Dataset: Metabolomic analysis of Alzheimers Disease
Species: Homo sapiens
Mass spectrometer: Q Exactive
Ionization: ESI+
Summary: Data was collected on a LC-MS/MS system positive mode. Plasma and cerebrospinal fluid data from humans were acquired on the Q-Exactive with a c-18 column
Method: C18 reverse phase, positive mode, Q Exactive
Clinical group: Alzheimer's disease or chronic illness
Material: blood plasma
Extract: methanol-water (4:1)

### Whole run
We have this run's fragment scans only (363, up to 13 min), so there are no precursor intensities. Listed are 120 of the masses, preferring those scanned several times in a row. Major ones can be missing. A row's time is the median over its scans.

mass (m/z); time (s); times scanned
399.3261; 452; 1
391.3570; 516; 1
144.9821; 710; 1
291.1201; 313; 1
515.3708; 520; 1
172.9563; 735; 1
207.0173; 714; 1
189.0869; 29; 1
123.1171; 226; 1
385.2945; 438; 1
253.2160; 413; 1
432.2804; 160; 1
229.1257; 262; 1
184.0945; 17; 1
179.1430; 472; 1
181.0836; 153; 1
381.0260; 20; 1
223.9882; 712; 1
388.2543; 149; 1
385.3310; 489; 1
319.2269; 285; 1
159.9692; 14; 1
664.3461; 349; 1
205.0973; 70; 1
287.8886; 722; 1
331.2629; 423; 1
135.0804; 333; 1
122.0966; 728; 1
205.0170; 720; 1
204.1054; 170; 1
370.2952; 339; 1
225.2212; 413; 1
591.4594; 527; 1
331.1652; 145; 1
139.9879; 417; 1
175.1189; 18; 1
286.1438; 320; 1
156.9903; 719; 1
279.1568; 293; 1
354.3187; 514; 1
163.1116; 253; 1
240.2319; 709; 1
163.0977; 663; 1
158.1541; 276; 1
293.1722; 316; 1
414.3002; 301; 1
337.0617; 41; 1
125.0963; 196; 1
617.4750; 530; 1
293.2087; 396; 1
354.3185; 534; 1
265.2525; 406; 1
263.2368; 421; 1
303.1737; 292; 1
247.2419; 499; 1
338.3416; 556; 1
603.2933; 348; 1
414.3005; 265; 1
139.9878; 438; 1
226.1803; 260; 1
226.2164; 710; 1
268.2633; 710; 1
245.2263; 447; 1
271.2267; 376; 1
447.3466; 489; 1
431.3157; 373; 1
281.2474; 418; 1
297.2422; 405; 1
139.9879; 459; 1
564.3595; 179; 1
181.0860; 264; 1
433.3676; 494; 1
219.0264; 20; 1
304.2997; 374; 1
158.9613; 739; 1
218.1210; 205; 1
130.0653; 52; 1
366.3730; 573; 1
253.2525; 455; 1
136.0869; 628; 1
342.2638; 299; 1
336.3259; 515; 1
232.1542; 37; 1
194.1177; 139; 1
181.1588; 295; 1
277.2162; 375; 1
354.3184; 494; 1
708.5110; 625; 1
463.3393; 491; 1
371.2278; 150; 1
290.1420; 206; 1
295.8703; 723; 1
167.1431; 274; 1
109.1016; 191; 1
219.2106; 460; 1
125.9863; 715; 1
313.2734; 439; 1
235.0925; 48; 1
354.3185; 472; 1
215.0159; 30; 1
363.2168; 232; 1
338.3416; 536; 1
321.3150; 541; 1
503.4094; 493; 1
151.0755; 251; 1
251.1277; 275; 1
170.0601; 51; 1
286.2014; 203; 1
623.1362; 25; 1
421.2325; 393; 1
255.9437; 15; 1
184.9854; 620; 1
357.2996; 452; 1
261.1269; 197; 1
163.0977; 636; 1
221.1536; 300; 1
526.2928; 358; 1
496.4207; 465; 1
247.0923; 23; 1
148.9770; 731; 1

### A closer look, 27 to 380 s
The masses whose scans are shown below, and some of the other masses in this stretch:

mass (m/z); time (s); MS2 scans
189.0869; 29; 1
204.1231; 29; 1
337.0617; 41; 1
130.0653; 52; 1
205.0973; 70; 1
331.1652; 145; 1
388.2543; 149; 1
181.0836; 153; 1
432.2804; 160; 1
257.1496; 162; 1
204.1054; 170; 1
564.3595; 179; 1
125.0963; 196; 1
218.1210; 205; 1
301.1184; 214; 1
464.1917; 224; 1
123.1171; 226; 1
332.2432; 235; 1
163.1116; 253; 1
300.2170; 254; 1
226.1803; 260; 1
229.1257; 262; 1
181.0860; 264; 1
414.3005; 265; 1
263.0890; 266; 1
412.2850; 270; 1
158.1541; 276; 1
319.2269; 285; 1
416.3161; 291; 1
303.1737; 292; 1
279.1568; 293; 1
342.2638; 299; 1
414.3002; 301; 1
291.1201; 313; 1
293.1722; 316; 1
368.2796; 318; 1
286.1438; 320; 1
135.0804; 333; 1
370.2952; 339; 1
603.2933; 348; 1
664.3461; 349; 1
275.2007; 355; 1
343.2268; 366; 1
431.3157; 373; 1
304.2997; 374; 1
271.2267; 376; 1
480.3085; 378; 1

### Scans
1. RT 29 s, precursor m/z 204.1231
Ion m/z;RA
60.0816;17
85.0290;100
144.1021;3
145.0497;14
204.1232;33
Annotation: Composition C9H18NO4+; not identified further.
Peak formulas, by exact mass: m/z 204.1232 C9H18NO4+ precursor; m/z 145.0497 C6H9O4+ (C3H9N lost); m/z 85.0290 C4H5O2+; m/z 60.0816 C3H10N+

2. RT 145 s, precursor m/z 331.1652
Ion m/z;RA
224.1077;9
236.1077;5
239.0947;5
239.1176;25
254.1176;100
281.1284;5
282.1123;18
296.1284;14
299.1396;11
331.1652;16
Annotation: Likely formula C18H22N2O4 ([M+H]+, ion C18H23N2O4+).
Peak formulas, by exact mass: m/z 331.1652 C18H23N2O4+ precursor; m/z 299.1396 C17H19N2O3+ (CH4O lost); m/z 296.1284 C18H18NO3+ (H2O + NH3 lost); m/z 282.1123 C17H16NO3+; m/z 281.1284 C17H17N2O2+; m/z 254.1176 C16H16NO2+ (C2H7NO2 lost); m/z 236.1077 C16H14NO+; m/z 224.1077 C15H14NO+

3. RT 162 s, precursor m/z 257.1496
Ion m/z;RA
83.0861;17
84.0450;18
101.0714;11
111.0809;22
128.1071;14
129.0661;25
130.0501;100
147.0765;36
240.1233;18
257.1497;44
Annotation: Likely formula C12H20N2O4 ([M+H]+, ion C12H21N2O4+).
Peak formulas, by exact mass: m/z 257.1497 C12H21N2O4+ precursor; m/z 240.1233 C12H18NO4+ (NH3 lost); m/z 147.0765 C5H11N2O3+; m/z 130.0501 C5H8NO3+; m/z 129.0661 C5H9N2O2+; m/z 128.1071 C7H14NO+; m/z 111.0809 C7H11O+; m/z 101.0714 C4H9N2O+; m/z 84.0450 C4H6NO+; m/z 83.0861 C6H11+
Candidates for C12H20N2O4 [M+H]+, with the chance of each: N(2)-[(2E)-3-methylhex-2-enoyl]-glutamine, CCCC(C)=CC(=O)NC(CCC(N)=O)C(=O)O, p=0.17; 5-amino-2-(hept-2-enoylamino)-5-oxopentanoic acid, CCCCC=CC(=O)NC(CCC(N)=O)C(=O)O (in silico), p=0.06; none of these, p=0.77

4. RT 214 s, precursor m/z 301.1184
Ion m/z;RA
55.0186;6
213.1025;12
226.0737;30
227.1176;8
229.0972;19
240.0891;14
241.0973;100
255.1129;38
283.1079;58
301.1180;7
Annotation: Likely formula C16H16N2O4 ([M+H]+, ion C16H17N2O4+).
Peak formulas, by exact mass: m/z 301.1180 C16H17N2O4+ precursor; m/z 283.1079 C16H15N2O3+ (H2O lost); m/z 255.1129 C15H15N2O2+ (CH2O2 lost); m/z 241.0973 C14H13N2O2+ (C2H4O2 lost); m/z 240.0891 C14H12N2O2+•; m/z 229.0972 C13H13N2O2+ (C3H4O2 lost); m/z 227.1176 C14H15N2O+ (C2H2O3 lost); m/z 226.0737 C13H10N2O2+•; m/z 213.1025 C13H13N2O+ (C3H4O3 lost); m/z 55.0186 C3H3O+
Candidates for C16H16N2O4 [M+H]+, with the chance of each: C=CC1=C(C)C(=CC2=NC(=O)C(CCC(=O)O)=C2C)NC1=O, p=0.14; none of these, p=0.86

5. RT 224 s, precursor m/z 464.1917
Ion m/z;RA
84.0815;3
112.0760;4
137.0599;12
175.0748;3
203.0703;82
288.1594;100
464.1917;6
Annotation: Composition C23H30NO9+; not identified further.
Peak formulas, by exact mass: m/z 464.1917 C23H30NO9+ precursor; m/z 288.1594 C17H22NO3+; m/z 203.0703 C12H11O3+; m/z 137.0599 C8H9O2+; m/z 112.0760 C6H10NO+

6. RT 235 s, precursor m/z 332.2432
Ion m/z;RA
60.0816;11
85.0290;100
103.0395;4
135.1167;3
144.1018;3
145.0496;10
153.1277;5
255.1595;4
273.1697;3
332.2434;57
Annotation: Lipid: CAR 10:0;O (C17H33NO5, [M+H]+).
Peak formulas, by exact mass: m/z 332.2434 C17H34NO5+ precursor; m/z 255.1595 C14H23O4+; m/z 153.1277 C10H17O+; m/z 145.0496 C6H9O4+; m/z 85.0290 C4H5O2+; m/z 60.0816 C3H10N+

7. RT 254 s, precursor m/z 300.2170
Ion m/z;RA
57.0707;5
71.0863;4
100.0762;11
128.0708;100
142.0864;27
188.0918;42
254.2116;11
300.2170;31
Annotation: Likely formula C16H29NO4 ([M+H]+, ion C16H30NO4+). Class: Carboxylic acids and derivatives.
Peak formulas, by exact mass: m/z 300.2170 C16H30NO4+ precursor; m/z 254.2116 C15H28NO2+ (CH2O2 lost); m/z 188.0918 C8H14NO4+; m/z 142.0864 C7H12NO2+; m/z 128.0708 C6H10NO2+; m/z 100.0762 C5H10NO+; m/z 57.0707 C4H9+
Candidates for C16H29NO4 [M+H]+, with the chance of each: 4-(2-ethylhexoxy)-4-oxo-2-pyrrolidin-1-ylbutanoic acid, CCCCC(CC)COC(=O)CC(C(=O)O)N1CCCC1, p=0.22; CCCCC(CC)COC(=O)CCN1CCCC1C(=O)O (in silico), p=0.08; none of these, p=0.70

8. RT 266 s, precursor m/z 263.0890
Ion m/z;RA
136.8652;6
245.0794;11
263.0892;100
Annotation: Composition C12H16NaO5+; not identified further. Another ion of the same compound would help confirm this.
Peak formulas, by exact mass: m/z 263.0892 C12H16NaO5+ precursor; m/z 245.0794 C12H14NaO4+ (H2O lost)

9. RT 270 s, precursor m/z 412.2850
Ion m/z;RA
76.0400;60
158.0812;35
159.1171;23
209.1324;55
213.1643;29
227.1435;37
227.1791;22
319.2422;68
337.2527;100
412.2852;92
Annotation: Likely formula C26H41NO5 ([M+H-2H2O]+, ion C26H38NO3+).
Peak formulas, by exact mass: m/z 412.2852 C26H38NO3+ precursor; m/z 337.2527 C24H33O+ (C2H5NO2 lost); m/z 319.2422 C24H31+ (C2H7NO3 lost); m/z 227.1791 C17H23+; m/z 227.1435 C16H19O+; m/z 213.1643 C16H21+; m/z 209.1324 C16H17+; m/z 159.1171 C12H15+; m/z 158.0812 C7H12NO3+; m/z 76.0400 C2H6NO2+

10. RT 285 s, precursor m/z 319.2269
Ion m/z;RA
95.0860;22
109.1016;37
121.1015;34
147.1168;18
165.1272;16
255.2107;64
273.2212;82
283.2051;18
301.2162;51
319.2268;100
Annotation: Likely formula C20H30O3 ([M+H]+, ion C20H31O3+).
Peak formulas, by exact mass: m/z 319.2268 C20H31O3+ precursor; m/z 301.2162 C20H29O2+ (H2O lost); m/z 273.2212 C19H29O+ (CH2O2 lost); m/z 255.2107 C19H27+ (CH2O2 + H2O lost); m/z 165.1272 C11H17O+; m/z 147.1168 C11H15+; m/z 121.1015 C9H13+; m/z 109.1016 C8H13+; m/z 95.0860 C7H11+
Candidates, with the chance of each: Isosteviol, CC12CCC3C(CCC4C(C)(C(=O)O)CCCC34C)(CC1=O)C2 as [M+H]+, p=0.23; Steviol, C=C1CC23CCC4C(C)(C(=O)O)CCCC4(C)C2CCC1(O)C3 as [M+H]+, p=0.12; C=C1CCC2C(C)(C(=O)O)CCCC2(C)C1CCC(=CCO)CO as [M+H-H2O]+, p=0.08; none of these, p=0.57

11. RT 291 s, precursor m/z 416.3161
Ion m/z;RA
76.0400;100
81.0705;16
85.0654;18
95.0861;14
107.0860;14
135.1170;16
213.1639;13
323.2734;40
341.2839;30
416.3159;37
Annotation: Composition C26H42NO3+; not identified further.
Peak formulas, by exact mass: m/z 416.3159 C26H42NO3+ precursor; m/z 341.2839 C24H37O+ (C2H5NO2 lost); m/z 323.2734 C24H35+ (C2H7NO3 lost); m/z 213.1639 C16H21+; m/z 135.1170 C10H15+; m/z 107.0860 C8H11+; m/z 95.0861 C7H11+; m/z 85.0654 C5H9O+; m/z 81.0705 C6H9+; m/z 76.0400 C2H6NO2+

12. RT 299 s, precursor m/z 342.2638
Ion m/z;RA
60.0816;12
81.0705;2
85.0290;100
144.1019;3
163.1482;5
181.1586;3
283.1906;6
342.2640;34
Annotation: [M+H]+ of CAR 12:1, C19H35NO4 (rule-based lipid annotation).
Peak formulas, by exact mass: m/z 342.2640 C19H36NO4+ precursor; m/z 283.1906 C16H27O4+ (C3H9N lost); m/z 163.1482 C12H19+; m/z 85.0290 C4H5O2+; m/z 60.0816 C3H10N+

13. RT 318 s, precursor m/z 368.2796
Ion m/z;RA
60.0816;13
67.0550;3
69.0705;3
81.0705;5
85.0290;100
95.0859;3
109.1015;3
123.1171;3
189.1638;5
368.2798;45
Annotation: Composition C21H38NO4+; not identified further. Class: Fatty Acyls.
Peak formulas, by exact mass: m/z 368.2798 C21H38NO4+ precursor; m/z 189.1638 C14H21+; m/z 85.0290 C4H5O2+; m/z 81.0705 C6H9+; m/z 60.0816 C3H10N+

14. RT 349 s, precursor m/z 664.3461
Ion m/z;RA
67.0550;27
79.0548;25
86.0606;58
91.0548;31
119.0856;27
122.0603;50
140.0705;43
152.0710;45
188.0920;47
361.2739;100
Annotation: Likely formula C31H54NO12P ([M+H]+, ion C31H55NO12P+).
Peak formulas, by exact mass: m/z 361.2739 C23H37O3+; m/z 188.0920 C8H14NO4+; m/z 152.0710 C8H10NO2+; m/z 140.0705 C7H10NO2+; m/z 122.0603 C7H8NO+; m/z 119.0856 C9H11+; m/z 91.0548 C7H7+; m/z 86.0606 C4H8NO+; m/z 79.0548 C6H7+; m/z 67.0550 C5H7+
Candidates for C31H54NO12P [M+H]+, with the chance of each: CCCCCC=CCC=CCC=CCC=CCCCC(=O)OC(CO)COP(=O)(O)OCCNCC1(O)OCC(O)C(O)C1O (in silico), p=0.14; CCCCCC=CCC=CCC=CCC=CCCCC(=O)OCC(O)COP(=O)(O)OCCNCC1(O)OCC(O)C(O)C1O (in silico), p=0.08; none of these, p=0.78

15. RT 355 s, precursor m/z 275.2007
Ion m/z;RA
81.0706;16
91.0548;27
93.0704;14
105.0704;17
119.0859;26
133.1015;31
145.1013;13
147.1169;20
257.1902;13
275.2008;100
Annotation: Composition C18H27O2+; not identified further. Class: Fatty Acyls.
Peak formulas, by exact mass: m/z 275.2008 C18H27O2+ precursor; m/z 257.1902 C18H25O+ (H2O lost); m/z 147.1169 C11H15+; m/z 145.1013 C11H13+; m/z 133.1015 C10H13+; m/z 119.0859 C9H11+; m/z 105.0704 C8H9+; m/z 93.0704 C7H9+; m/z 91.0548 C7H7+; m/z 81.0706 C6H9+

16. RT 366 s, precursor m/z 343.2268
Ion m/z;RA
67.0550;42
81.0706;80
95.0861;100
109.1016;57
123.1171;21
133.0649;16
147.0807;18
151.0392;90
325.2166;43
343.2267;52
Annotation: Tentative: 2-Hydroxy-6-[(8Z,11Z)-8,11,14-pentadecatrien-1-yl]benzoic acid (C22H30O3, [M+H]+), C=CCC=CCC=CCCCCCCCc1cccc(O)c1C(=O)O, or a close isomer. Chain isomers are possible.
Peak formulas, by exact mass: m/z 343.2267 C22H31O3+ precursor; m/z 325.2166 C22H29O2+ (H2O lost); m/z 151.0392 C8H7O3+; m/z 147.0807 C10H11O+; m/z 133.0649 C9H9O+; m/z 123.1171 C9H15+; m/z 109.1016 C8H13+; m/z 95.0861 C7H11+; m/z 81.0706 C6H9+

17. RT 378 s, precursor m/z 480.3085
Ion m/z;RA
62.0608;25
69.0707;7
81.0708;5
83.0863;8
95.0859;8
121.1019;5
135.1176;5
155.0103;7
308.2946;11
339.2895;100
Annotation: lysophosphatidylethanolamine; LPE 18:1; C23H46NO7P; [M+H]+.
Peak formulas, by exact mass: m/z 339.2895 C21H39O3+; m/z 155.0103 C3H8O5P+; m/z 135.1176 C10H15+; m/z 121.1019 C9H13+; m/z 95.0859 C7H11+; m/z 83.0863 C6H11+; m/z 81.0708 C6H9+; m/z 69.0707 C5H9+; m/z 62.0608 C2H8NO+

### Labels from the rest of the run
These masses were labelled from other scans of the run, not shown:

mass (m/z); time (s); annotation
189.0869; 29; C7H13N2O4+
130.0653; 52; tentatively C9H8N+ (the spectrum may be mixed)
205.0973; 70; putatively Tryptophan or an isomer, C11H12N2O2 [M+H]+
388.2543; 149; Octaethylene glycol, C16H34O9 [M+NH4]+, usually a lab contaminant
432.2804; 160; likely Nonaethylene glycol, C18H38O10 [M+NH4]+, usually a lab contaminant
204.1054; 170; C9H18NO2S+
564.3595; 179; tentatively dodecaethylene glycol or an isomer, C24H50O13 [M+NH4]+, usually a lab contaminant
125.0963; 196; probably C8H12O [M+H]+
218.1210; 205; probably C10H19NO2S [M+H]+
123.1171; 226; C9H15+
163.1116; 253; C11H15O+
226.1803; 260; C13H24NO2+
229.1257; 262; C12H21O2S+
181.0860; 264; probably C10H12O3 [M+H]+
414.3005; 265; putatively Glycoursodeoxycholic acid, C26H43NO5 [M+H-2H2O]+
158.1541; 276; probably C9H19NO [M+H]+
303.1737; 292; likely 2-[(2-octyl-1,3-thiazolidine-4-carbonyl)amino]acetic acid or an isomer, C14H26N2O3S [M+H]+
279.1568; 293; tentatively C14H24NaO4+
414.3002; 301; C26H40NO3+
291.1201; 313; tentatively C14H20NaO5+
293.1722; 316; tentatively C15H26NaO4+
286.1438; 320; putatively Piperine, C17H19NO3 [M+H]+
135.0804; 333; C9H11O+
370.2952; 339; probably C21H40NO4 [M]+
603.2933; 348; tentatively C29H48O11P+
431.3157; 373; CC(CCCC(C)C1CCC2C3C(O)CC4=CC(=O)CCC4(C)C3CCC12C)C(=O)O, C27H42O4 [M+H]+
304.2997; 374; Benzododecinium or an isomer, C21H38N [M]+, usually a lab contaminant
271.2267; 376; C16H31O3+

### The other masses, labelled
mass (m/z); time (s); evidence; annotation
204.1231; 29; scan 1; C9H18NO4+
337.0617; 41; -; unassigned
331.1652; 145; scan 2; probably C18H22N2O4 [M+H]+
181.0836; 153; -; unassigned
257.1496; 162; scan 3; probably C12H20N2O4 [M+H]+
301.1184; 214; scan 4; probably C16H16N2O4 [M+H]+
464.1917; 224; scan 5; C23H30NO9+
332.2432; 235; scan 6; CAR 10:0;O, C17H33NO5 [M+H]+
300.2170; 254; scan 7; probably C16H29NO4 [M+H]+
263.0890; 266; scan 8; probably C12H16NaO5+
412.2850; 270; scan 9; probably C26H41NO5 [M+H-2H2O]+
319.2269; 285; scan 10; probably C20H30O3 [M+H]+
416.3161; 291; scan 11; C26H42NO3+
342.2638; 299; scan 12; CAR 12:1, C19H35NO4 [M+H]+
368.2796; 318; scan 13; C21H38NO4+
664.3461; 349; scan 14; probably C31H54NO12P [M+H]+
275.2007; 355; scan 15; C18H27O2+
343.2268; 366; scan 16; tentatively 2-Hydroxy-6-[(8Z,11Z)-8,11,14-pentadecatrien-1-yl]benzoic acid or an isomer, C22H30O3 [M+H]+
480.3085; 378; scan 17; LPE 18:1, C23H46NO7P [M+H]+